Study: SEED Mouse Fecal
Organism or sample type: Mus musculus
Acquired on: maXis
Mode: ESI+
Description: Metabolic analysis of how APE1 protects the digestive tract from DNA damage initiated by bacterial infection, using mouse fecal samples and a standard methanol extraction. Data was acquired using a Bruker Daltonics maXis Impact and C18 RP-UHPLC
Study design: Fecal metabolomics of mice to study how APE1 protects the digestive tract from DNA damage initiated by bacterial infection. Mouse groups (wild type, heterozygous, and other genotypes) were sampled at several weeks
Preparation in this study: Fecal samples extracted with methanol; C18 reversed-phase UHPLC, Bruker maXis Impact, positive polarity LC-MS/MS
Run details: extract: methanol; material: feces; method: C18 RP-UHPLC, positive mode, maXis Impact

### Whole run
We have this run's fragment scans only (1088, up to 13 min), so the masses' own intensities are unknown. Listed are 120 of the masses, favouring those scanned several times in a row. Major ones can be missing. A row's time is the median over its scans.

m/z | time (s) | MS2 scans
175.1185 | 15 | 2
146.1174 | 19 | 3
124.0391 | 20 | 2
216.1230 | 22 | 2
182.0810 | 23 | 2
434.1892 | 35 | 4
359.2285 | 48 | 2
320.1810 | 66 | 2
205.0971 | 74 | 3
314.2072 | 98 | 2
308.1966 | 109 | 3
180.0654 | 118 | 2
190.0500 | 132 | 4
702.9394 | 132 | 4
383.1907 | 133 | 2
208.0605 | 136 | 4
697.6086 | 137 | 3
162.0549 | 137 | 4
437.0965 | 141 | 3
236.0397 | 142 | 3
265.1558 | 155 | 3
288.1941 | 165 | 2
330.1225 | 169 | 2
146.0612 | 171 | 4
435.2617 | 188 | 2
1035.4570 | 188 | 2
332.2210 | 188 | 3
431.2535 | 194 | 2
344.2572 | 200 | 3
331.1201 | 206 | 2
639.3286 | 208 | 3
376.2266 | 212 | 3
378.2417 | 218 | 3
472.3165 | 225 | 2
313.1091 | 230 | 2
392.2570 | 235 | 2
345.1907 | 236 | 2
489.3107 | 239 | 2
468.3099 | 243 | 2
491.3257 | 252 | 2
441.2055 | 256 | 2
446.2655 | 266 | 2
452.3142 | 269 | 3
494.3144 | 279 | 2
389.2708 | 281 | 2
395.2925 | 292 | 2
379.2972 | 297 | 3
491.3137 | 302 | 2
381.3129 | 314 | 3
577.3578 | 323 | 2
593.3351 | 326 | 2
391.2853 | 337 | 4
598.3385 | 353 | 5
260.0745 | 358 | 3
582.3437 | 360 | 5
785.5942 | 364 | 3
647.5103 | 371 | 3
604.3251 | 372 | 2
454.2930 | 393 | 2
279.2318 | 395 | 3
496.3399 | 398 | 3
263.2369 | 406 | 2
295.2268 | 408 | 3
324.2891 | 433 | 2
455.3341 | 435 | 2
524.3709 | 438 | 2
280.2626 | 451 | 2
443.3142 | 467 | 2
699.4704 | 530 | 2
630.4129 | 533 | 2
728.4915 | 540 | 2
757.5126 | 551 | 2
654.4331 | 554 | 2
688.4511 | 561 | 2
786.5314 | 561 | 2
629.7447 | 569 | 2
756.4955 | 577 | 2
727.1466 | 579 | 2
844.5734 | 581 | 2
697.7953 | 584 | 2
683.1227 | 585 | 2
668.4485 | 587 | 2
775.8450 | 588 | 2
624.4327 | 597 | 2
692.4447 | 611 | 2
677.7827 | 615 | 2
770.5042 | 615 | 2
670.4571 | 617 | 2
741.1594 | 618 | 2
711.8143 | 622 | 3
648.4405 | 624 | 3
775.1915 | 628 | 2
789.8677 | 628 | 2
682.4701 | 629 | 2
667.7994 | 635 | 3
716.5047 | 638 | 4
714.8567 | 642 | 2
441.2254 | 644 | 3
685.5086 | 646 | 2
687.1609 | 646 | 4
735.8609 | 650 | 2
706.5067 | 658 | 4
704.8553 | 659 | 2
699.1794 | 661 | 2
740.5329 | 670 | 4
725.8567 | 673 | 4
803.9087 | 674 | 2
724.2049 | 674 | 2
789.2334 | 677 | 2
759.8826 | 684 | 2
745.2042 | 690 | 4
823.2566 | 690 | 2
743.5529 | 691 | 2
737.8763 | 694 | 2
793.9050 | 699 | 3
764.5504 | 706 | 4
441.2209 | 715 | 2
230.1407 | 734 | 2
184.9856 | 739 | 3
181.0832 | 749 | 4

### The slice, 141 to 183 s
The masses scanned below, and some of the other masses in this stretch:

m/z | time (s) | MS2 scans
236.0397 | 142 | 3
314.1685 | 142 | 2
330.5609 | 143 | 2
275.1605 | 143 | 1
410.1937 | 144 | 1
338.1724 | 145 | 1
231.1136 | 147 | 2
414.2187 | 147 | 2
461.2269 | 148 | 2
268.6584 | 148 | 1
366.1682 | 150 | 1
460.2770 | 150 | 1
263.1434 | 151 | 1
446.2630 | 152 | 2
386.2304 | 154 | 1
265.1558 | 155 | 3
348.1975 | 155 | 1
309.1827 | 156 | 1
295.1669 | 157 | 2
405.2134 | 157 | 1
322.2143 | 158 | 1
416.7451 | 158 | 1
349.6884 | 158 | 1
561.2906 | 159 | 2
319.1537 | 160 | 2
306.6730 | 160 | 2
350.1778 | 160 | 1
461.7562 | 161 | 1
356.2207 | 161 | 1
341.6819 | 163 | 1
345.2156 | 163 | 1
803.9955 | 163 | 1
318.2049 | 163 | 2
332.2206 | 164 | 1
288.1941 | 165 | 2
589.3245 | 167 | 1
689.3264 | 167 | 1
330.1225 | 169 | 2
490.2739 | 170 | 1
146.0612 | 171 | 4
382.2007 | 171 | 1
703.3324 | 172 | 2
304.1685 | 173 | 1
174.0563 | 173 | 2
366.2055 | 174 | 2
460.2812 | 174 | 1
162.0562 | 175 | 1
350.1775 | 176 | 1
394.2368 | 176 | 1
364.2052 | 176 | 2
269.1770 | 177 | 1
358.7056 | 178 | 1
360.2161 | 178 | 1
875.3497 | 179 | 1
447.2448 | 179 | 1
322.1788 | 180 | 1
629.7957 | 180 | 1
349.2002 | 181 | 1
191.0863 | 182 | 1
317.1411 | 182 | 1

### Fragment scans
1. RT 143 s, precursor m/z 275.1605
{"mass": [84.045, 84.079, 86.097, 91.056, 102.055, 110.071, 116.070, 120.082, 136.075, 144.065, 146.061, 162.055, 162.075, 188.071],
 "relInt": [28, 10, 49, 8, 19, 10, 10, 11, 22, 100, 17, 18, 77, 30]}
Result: Best ion formula, uncertain: C12H23N2O5+. Class: Carboxylic acids and derivatives.
Annotated peaks:
m/z 84.045 C4H6NO+ (loss of C8H17NO4)
m/z 86.097 C5H12N+ (loss of C7H11NO5)
m/z 102.055 C4H8NO2+ (loss of C8H15NO3)
m/z 116.070 C5H10NO2+ (loss of C7H13NO3)
m/z 120.082 C8H10N+
m/z 136.075 C8H10NO+
m/z 144.065 C6H10NO3+ (loss of C6H13NO2)
m/z 146.061 C9H8NO+
m/z 162.055 C9H8NO2+
m/z 162.075 C6H12NO4+ (loss of C6H11NO)

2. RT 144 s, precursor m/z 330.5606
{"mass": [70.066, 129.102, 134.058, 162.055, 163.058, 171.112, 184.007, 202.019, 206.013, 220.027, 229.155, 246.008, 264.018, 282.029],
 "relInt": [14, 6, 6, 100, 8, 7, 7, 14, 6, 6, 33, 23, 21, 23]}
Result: Fragments with one fitting formula: 70.066 C4H8N+. Formula: undetermined. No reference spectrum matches.

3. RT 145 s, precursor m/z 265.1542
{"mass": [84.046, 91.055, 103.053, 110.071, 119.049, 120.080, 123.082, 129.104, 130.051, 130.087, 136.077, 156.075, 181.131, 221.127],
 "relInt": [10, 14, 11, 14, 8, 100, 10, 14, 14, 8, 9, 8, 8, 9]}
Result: C14H21N2O3+; most likely C14H20N2O3 as [M+H]+. No structure assigned.
Annotated peaks:
m/z 91.055 C7H7+ (loss of C7H14N2O3)
m/z 103.053 C8H7+ (loss of C6H14N2O3)
m/z 119.049 C8H7O+ (loss of C6H14N2O2)
m/z 120.080 C8H10N+ (loss of C6H11NO3)
m/z 123.082 C8H11O+ (loss of C6H10N2O2)
m/z 130.051 C5H8NO3+ (loss of C9H13N)
m/z 130.087 C6H12NO2+ (loss of C8H9NO)
m/z 221.127 C12H17N2O2+ (loss of C2H4O)

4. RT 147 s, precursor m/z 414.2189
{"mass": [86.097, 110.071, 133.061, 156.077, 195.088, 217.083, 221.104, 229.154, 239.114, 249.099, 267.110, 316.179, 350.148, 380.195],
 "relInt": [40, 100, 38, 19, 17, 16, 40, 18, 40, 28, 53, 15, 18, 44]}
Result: Fragments with one fitting formula: 86.097 C5H12N+. Formula: undetermined. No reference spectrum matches.

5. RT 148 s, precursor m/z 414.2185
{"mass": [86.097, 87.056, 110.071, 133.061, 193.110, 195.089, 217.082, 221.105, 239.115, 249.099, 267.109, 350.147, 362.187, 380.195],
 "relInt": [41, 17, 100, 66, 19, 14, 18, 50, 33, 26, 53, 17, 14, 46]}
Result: Fragments with one fitting formula: 87.056 C3H7N2O+, 86.097 C5H12N+. Formula: undetermined. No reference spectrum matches.

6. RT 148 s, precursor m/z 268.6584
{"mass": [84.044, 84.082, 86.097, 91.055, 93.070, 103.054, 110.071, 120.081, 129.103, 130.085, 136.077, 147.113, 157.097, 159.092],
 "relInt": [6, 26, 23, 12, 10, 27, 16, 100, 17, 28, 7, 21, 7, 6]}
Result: Formula: undetermined. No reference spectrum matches.

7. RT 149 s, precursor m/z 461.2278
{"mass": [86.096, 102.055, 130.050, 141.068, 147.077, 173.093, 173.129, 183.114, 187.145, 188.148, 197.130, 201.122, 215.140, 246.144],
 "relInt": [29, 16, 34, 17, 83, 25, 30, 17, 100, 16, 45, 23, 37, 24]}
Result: C19H33N4O9+; most likely C19H32N4O9 as [M+H]+. No structure assigned. This scan alone may not settle the call.
Annotated peaks:
m/z 86.096 C5H12N+
m/z 102.055 C4H8NO2+
m/z 130.050 C5H8NO3+
m/z 147.077 C5H11N2O3+
m/z 173.093 C7H13N2O3+
m/z 173.129 C8H17N2O2+
m/z 183.114 C9H15N2O2+
m/z 187.145 C9H19N2O2+
m/z 197.130 C10H17N2O2+
m/z 201.122 C9H17N2O3+
m/z 215.140 C10H19N2O3+
m/z 246.144 C10H20N3O4+

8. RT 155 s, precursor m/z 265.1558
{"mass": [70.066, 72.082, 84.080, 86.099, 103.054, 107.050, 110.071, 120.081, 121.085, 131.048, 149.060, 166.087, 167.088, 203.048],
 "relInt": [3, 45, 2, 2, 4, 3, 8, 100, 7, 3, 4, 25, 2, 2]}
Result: C14H21N2O3+; most likely C14H20N2O3 as [M+H]+. No structure assigned. Class: Carboxylic acids and derivatives.
Annotated peaks:
m/z 72.082 C4H10N+ (loss of C10H11NO3)
m/z 103.054 C8H7+ (loss of C6H14N2O3)
m/z 120.081 C8H10N+ (loss of C6H11NO3)
m/z 166.087 C9H12NO2+ (loss of C5H9NO)
Structure candidates for C14H20N2O3 [M+H]+, most likely first:
Valylphenylalanine, CC(C)C(N)C(=O)NC(Cc1ccccc1)C(=O)O 0.10
other 0.90

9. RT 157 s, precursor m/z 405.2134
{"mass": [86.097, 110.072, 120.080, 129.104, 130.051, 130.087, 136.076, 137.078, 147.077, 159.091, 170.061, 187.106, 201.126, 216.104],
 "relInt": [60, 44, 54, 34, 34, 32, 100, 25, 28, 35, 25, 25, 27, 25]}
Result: Fragments with one fitting formula: 130.087 C6H12NO2+, 86.097 C5H12N+. Candidate ion formulas, none certain: C20H29N4O5+, score 0.12. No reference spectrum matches.

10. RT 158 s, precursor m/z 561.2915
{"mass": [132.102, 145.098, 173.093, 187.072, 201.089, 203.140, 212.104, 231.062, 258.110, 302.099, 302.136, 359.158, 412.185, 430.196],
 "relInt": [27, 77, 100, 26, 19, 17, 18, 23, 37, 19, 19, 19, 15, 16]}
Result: Formula: undetermined. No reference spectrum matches.

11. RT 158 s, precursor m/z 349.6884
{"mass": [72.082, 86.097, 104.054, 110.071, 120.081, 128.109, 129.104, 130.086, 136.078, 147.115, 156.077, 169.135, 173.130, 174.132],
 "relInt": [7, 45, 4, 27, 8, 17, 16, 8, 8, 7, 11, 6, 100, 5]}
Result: Fragments with one fitting formula: 120.081 C8H10N+, 86.097 C5H12N+, 72.082 C4H10N+. Formula: undetermined. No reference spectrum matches.

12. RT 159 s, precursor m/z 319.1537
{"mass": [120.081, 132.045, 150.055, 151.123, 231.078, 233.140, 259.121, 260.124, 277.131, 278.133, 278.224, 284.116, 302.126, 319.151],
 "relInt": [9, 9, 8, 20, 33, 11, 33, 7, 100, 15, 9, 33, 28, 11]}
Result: Best ion formula, uncertain: C14H19N6O3+. This scan alone may not settle the call.
Annotated peaks:
m/z 120.081 C8H10N+ (loss of C6H9N5O3)
m/z 132.045 C8H6NO+ (loss of C6H13N5O2)
m/z 150.055 C8H8NO2+ (loss of C6H11N5O)
m/z 151.123 C9H15N2+ (loss of C5H4N4O3)
m/z 231.078 C12H11N2O3+ (loss of C2H8N4)
m/z 233.140 C12H17N4O+ (loss of C2H2N2O2)
m/z 259.121 C13H15N4O2+ (loss of CH4N2O)
m/z 277.131 C13H17N4O3+ (loss of CH2N2)
m/z 284.116 C14H14N5O2+ (loss of H2O + NH3)
m/z 302.126 C14H16N5O3+ (loss of NH3)
m/z 319.151 C14H19N6O3+ precursor

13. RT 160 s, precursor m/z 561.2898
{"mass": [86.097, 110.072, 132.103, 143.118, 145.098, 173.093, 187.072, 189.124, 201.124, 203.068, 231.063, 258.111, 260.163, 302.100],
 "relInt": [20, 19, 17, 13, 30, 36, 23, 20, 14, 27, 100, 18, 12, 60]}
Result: Fragments with one fitting formula: 132.103 C6H14NO2+, 86.097 C5H12N+. Formula: undetermined. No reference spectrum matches.

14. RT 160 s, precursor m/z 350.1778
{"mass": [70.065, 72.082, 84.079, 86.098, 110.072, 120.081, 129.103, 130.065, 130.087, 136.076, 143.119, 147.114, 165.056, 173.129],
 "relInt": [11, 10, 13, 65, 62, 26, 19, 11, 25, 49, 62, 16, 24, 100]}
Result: C14H28N3O5S+; most likely C14H27N3O5S as [M+H]+. No structure assigned. Class: Carboxylic acids and derivatives.
Annotated peaks:
m/z 70.065 C4H8N+
m/z 72.082 C4H10N+
m/z 86.098 C5H12N+
m/z 110.072 C5H8N3+
m/z 120.081 C8H10N+
m/z 129.103 C6H13N2O+
m/z 130.065 C9H8N+
m/z 130.087 C6H12NO2+
m/z 136.076 C8H10NO+
m/z 143.119 C7H15N2O+
m/z 147.114 C6H15N2O2+
m/z 165.056 C9H9O3+
m/z 173.129 C8H17N2O2+ (loss of C6H11NO3S)
Structure candidates for C14H27N3O5S [M+H]+, most likely first:
Ser-Leu-Met, CSCCC(NC(=O)C(CC(C)C)NC(=O)C(N)CO)C(=O)O 0.06
Ser-Ile-Met, CCC(C)C(NC(=O)C(N)CO)C(=O)NC(CCSC)C(=O)O 0.05
other 0.89

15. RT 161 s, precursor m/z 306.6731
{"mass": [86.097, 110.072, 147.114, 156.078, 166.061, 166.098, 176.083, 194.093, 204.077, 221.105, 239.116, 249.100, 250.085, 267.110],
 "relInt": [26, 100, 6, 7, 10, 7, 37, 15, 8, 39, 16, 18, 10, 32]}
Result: Fragments with one fitting formula: 86.097 C5H12N+. Formula: undetermined. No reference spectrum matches.

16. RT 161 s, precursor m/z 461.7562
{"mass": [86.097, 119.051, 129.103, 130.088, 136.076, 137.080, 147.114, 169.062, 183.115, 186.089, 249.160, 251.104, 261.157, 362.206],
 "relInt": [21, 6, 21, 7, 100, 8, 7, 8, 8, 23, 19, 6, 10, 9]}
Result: Fragments with one fitting formula: 130.088 C6H12NO2+, 86.097 C5H12N+. Formula: undetermined. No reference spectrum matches.

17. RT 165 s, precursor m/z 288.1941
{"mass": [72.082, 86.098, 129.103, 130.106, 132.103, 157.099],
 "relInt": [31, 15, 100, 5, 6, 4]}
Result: C13H26N3O4+; most likely C13H25N3O4 as [M+H]+. No structure assigned. Class: Carboxylic acids and derivatives.
Annotated peaks:
m/z 72.082 C4H10N+
m/z 86.098 C5H12N+
m/z 129.103 C6H13N2O+ (loss of C7H13NO3)
m/z 132.103 C6H14NO2+ (loss of C7H12N2O2)
Structure candidates for C13H25N3O4 [M+H]+, most likely first:
Gly-Val-Leu, CC(C)CC(NC(=O)C(NC(=O)CN)C(C)C)C(=O)O 0.32
Gly-Val-Ile, CCC(C)C(NC(=O)C(NC(=O)CN)C(C)C)C(=O)O 0.07
other 0.61

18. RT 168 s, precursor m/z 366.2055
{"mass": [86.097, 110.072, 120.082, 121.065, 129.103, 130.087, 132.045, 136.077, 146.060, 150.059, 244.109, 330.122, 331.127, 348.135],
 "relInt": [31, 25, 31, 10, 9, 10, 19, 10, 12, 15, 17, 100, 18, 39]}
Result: C18H28N3O5+; most likely C18H27N3O5 as [M+H]+. No structure assigned. Much of the strong signal is not assigned to this ion.

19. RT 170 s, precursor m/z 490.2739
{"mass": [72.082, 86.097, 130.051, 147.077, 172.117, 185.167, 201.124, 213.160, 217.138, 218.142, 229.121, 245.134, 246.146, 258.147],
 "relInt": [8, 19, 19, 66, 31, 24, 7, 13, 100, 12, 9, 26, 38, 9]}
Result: Fragments with one fitting formula: 86.097 C5H12N+, 72.082 C4H10N+. Formula: undetermined. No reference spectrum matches.

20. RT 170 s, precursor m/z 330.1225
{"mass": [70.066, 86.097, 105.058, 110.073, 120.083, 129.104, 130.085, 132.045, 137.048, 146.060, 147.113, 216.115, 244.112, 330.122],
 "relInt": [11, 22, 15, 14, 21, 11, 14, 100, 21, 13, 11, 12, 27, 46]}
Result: Best ion formula, uncertain: C15H16N5O4+. This scan alone may not settle the call.
Annotated peaks:
m/z 70.066 C4H8N+
m/z 132.045 C8H6NO+ (loss of C7H10N4O3)
m/z 146.060 C9H8NO+ (loss of C6H8N4O3)
m/z 330.122 C15H16N5O4+ precursor

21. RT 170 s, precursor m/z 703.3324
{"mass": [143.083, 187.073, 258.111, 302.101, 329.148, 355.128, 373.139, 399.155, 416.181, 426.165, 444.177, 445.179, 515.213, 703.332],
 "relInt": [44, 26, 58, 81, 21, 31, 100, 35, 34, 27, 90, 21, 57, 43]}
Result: C28H47N8O13+; most likely C28H46N8O13 as [M+H]+. No structure assigned. Class: Polypeptides.
Annotated peaks:
m/z 143.083 C6H11N2O2+
m/z 399.155 C10H23N8O9+
m/z 703.332 C28H47N8O13+ precursor

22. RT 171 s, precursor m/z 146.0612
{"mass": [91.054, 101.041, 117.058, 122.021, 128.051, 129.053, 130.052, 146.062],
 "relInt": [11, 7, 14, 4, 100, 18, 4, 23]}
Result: Ion formula C9H8NO+; adduct and structure open. This scan alone may not settle the call.

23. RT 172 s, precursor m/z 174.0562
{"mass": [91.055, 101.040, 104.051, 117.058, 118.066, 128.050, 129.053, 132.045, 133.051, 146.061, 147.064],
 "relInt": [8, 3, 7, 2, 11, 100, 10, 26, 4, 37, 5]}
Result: Ion formula C10H8NO2+; adduct and structure open.
Annotated peaks:
m/z 91.055 C7H7+ (loss of C3HNO2)
m/z 104.051 C7H6N+ (loss of C3H2O2)
m/z 118.066 C8H8N+ (loss of C2O2)
m/z 128.050 C9H6N+ (loss of CH2O2)
m/z 132.045 C8H6NO+ (loss of C2H2O)
m/z 146.061 C9H8NO+ (loss of CO)

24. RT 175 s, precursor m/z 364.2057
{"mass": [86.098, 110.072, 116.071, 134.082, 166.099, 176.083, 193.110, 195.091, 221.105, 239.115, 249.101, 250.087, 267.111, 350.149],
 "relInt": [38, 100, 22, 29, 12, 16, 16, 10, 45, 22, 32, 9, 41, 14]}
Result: Fragments with one fitting formula: 134.082 C5H12NO3+, 116.071 C5H10NO2+, 86.098 C5H12N+. Formula: undetermined. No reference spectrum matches.

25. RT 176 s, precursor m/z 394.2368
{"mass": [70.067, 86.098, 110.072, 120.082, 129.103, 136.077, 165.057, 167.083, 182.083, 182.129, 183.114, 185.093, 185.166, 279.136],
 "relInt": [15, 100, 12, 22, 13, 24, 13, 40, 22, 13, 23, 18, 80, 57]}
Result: Best ion formula, uncertain: C20H32N3O5+.
Annotated peaks:
m/z 86.098 C5H12N+
m/z 120.082 C8H10N+
m/z 129.103 C6H13N2O+
m/z 136.077 C8H10NO+
m/z 167.083 C8H11N2O2+
m/z 182.129 C9H16N3O+
m/z 183.114 C9H15N2O2+
m/z 185.093 C8H13N2O3+
m/z 185.166 C10H21N2O+

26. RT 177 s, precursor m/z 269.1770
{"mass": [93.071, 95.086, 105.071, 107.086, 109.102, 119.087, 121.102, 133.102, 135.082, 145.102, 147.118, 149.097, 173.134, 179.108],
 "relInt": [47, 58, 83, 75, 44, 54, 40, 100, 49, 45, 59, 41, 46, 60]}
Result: Ion formula C15H25O4+; adduct and structure open. Class: Prenol lipids.
Annotated peaks:
m/z 93.071 C7H9+ (loss of C8H16O4)
m/z 95.086 C7H11+ (loss of C8H14O4)
m/z 105.071 C8H9+ (loss of C7H16O4)
m/z 107.086 C8H11+ (loss of C7H14O4)
m/z 109.102 C8H13+ (loss of C7H12O4)
m/z 119.087 C9H11+ (loss of C6H14O4)
m/z 121.102 C9H13+ (loss of C6H12O4)
m/z 133.102 C10H13+ (loss of C5H12O4)
m/z 135.082 C9H11O+ (loss of C6H14O3)
m/z 145.102 C11H13+
m/z 147.118 C11H15+ (loss of C4H10O4)
m/z 149.097 C10H13O+ (loss of C5H12O3)
m/z 179.108 C11H15O2+ (loss of C4H10O2)
Structure candidates for C15H24O4 [M+H]+, most likely first:
Deoxydihydro-artemisinin, CC1CCC2C(C)C(O)OC3OC4(C)CCC1C32O4 0.06
CC1CCC2C(C)COC3OC4(C)CCC1C32OO4 0.04
other 0.90

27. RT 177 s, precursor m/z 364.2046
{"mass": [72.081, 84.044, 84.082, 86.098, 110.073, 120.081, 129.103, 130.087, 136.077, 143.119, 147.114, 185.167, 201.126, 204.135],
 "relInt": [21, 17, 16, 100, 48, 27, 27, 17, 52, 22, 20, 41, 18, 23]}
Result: Fragments with one fitting formula: 136.077 C8H10NO+, 130.087 C6H12NO2+, 129.103 C6H13N2O+, 86.098 C5H12N+, 84.082 C5H10N+, 84.044 C4H6NO+, 72.081 C4H10N+. Formula: undetermined. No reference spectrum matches.

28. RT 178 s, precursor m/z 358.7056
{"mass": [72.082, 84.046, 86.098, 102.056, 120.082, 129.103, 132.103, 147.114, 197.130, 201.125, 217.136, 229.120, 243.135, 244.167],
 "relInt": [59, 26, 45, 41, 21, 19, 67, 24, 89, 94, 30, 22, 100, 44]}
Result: Fragments with one fitting formula: 132.103 C6H14NO2+, 120.082 C8H10N+, 102.056 C4H8NO2+, 86.098 C5H12N+, 84.046 C4H6NO+, 72.082 C4H10N+. Formula: undetermined. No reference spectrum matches.

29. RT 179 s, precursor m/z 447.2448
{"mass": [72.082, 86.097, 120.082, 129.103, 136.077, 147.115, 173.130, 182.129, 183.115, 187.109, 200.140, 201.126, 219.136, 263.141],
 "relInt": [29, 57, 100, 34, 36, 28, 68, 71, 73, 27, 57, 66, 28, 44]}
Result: Fragments with one fitting formula: 86.097 C5H12N+, 72.082 C4H10N+. Formula: undetermined. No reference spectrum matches.

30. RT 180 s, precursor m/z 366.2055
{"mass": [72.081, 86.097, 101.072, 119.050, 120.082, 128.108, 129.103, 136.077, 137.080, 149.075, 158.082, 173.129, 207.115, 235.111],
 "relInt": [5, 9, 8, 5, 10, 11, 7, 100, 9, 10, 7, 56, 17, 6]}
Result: C18H28N3O5+; most likely C18H27N3O5 as [M+H]+. No structure assigned.
Annotated peaks:
m/z 72.081 C4H10N+
m/z 86.097 C5H12N+
m/z 101.072 C4H9N2O+
m/z 119.050 C8H7O+
m/z 120.082 C8H10N+
m/z 128.108 C7H14NO+
m/z 129.103 C6H13N2O+
m/z 136.077 C8H10NO+
m/z 158.082 C7H12NO3+
m/z 173.129 C8H17N2O2+ (loss of C10H11NO3)
m/z 207.115 C11H15N2O2+ (loss of C7H13NO3)
m/z 235.111 C17H15O+
Structure candidates for C18H27N3O5 [M+H]+, most likely first:
Ala-Tyr-Leu, CC(C)CC(NC(=O)C(Cc1ccc(O)cc1)NC(=O)C(C)N)C(=O)O 0.05
Ala-Tyr-Ile, CCC(C)C(NC(=O)C(Cc1ccc(O)cc1)NC(=O)C(C)N)C(=O)O 0.04
Tyr-Ala-Leu, CC(C)CC(NC(=O)C(C)NC(=O)C(N)Cc1ccc(O)cc1)C(=O)O 0.04
other 0.87

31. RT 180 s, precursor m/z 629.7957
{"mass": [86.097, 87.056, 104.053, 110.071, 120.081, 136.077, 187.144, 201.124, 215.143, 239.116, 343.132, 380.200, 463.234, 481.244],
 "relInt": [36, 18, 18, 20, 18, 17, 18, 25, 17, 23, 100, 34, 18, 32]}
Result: Fragments with one fitting formula: 120.081 C8H10N+, 87.056 C3H7N2O+, 86.097 C5H12N+. Formula: undetermined. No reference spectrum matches.

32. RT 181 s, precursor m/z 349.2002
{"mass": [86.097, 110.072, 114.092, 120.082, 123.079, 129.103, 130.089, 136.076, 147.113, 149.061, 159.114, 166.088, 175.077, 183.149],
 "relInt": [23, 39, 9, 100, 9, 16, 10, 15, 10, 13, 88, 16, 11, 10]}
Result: Fragments with one fitting formula: 120.082 C8H10N+, 86.097 C5H12N+. Formula: undetermined. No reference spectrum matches.

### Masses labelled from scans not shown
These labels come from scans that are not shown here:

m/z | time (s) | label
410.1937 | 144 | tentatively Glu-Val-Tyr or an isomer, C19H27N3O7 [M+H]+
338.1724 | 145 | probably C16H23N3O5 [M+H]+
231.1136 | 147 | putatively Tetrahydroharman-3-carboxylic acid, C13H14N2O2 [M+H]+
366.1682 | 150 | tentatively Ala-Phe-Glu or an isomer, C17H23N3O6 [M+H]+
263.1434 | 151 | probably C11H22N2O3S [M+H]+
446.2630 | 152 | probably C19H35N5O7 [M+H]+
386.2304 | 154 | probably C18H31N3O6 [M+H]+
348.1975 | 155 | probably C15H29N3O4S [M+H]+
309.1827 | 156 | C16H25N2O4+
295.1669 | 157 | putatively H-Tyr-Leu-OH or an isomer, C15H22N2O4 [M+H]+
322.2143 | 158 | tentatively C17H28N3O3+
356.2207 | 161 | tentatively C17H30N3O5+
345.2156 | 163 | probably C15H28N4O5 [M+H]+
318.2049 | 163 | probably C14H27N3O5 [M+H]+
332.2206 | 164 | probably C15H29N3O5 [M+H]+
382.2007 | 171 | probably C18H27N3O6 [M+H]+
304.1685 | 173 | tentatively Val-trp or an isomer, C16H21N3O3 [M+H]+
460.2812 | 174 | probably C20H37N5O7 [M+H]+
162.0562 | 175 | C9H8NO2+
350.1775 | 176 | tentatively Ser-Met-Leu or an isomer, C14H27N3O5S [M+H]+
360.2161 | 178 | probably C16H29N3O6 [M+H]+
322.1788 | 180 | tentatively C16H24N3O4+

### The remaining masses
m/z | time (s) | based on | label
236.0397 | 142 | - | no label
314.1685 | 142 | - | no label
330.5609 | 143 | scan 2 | no label
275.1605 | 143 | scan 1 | tentatively C12H23N2O5+
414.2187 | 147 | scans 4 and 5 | no label
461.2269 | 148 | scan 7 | probably C19H32N4O9 [M+H]+
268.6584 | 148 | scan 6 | no label
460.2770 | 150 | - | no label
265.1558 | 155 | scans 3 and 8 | probably C14H20N2O3 [M+H]+
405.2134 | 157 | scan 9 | no label
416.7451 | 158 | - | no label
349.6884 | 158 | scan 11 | no label
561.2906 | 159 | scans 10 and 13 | no label
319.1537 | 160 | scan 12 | tentatively C14H19N6O3+
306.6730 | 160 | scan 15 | no label
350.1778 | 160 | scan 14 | probably C14H27N3O5S [M+H]+
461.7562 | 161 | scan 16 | no label
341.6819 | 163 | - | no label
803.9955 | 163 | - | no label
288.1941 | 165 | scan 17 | probably C13H25N3O4 [M+H]+
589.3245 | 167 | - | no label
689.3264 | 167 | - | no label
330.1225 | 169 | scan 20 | tentatively C15H16N5O4+
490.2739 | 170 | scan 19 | no label
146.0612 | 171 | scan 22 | probably C9H8NO+
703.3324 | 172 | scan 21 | probably C28H46N8O13 [M+H]+
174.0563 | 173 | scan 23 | C10H8NO2+
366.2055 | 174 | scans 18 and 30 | probably C18H27N3O5 [M+H]+ (the spectrum may be mixed)
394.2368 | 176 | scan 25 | tentatively C20H32N3O5+
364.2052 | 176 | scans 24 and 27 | no label
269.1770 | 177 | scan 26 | C15H25O4+
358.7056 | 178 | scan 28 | no label
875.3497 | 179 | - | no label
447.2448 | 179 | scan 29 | no label
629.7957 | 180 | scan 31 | no label
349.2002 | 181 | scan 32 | no label
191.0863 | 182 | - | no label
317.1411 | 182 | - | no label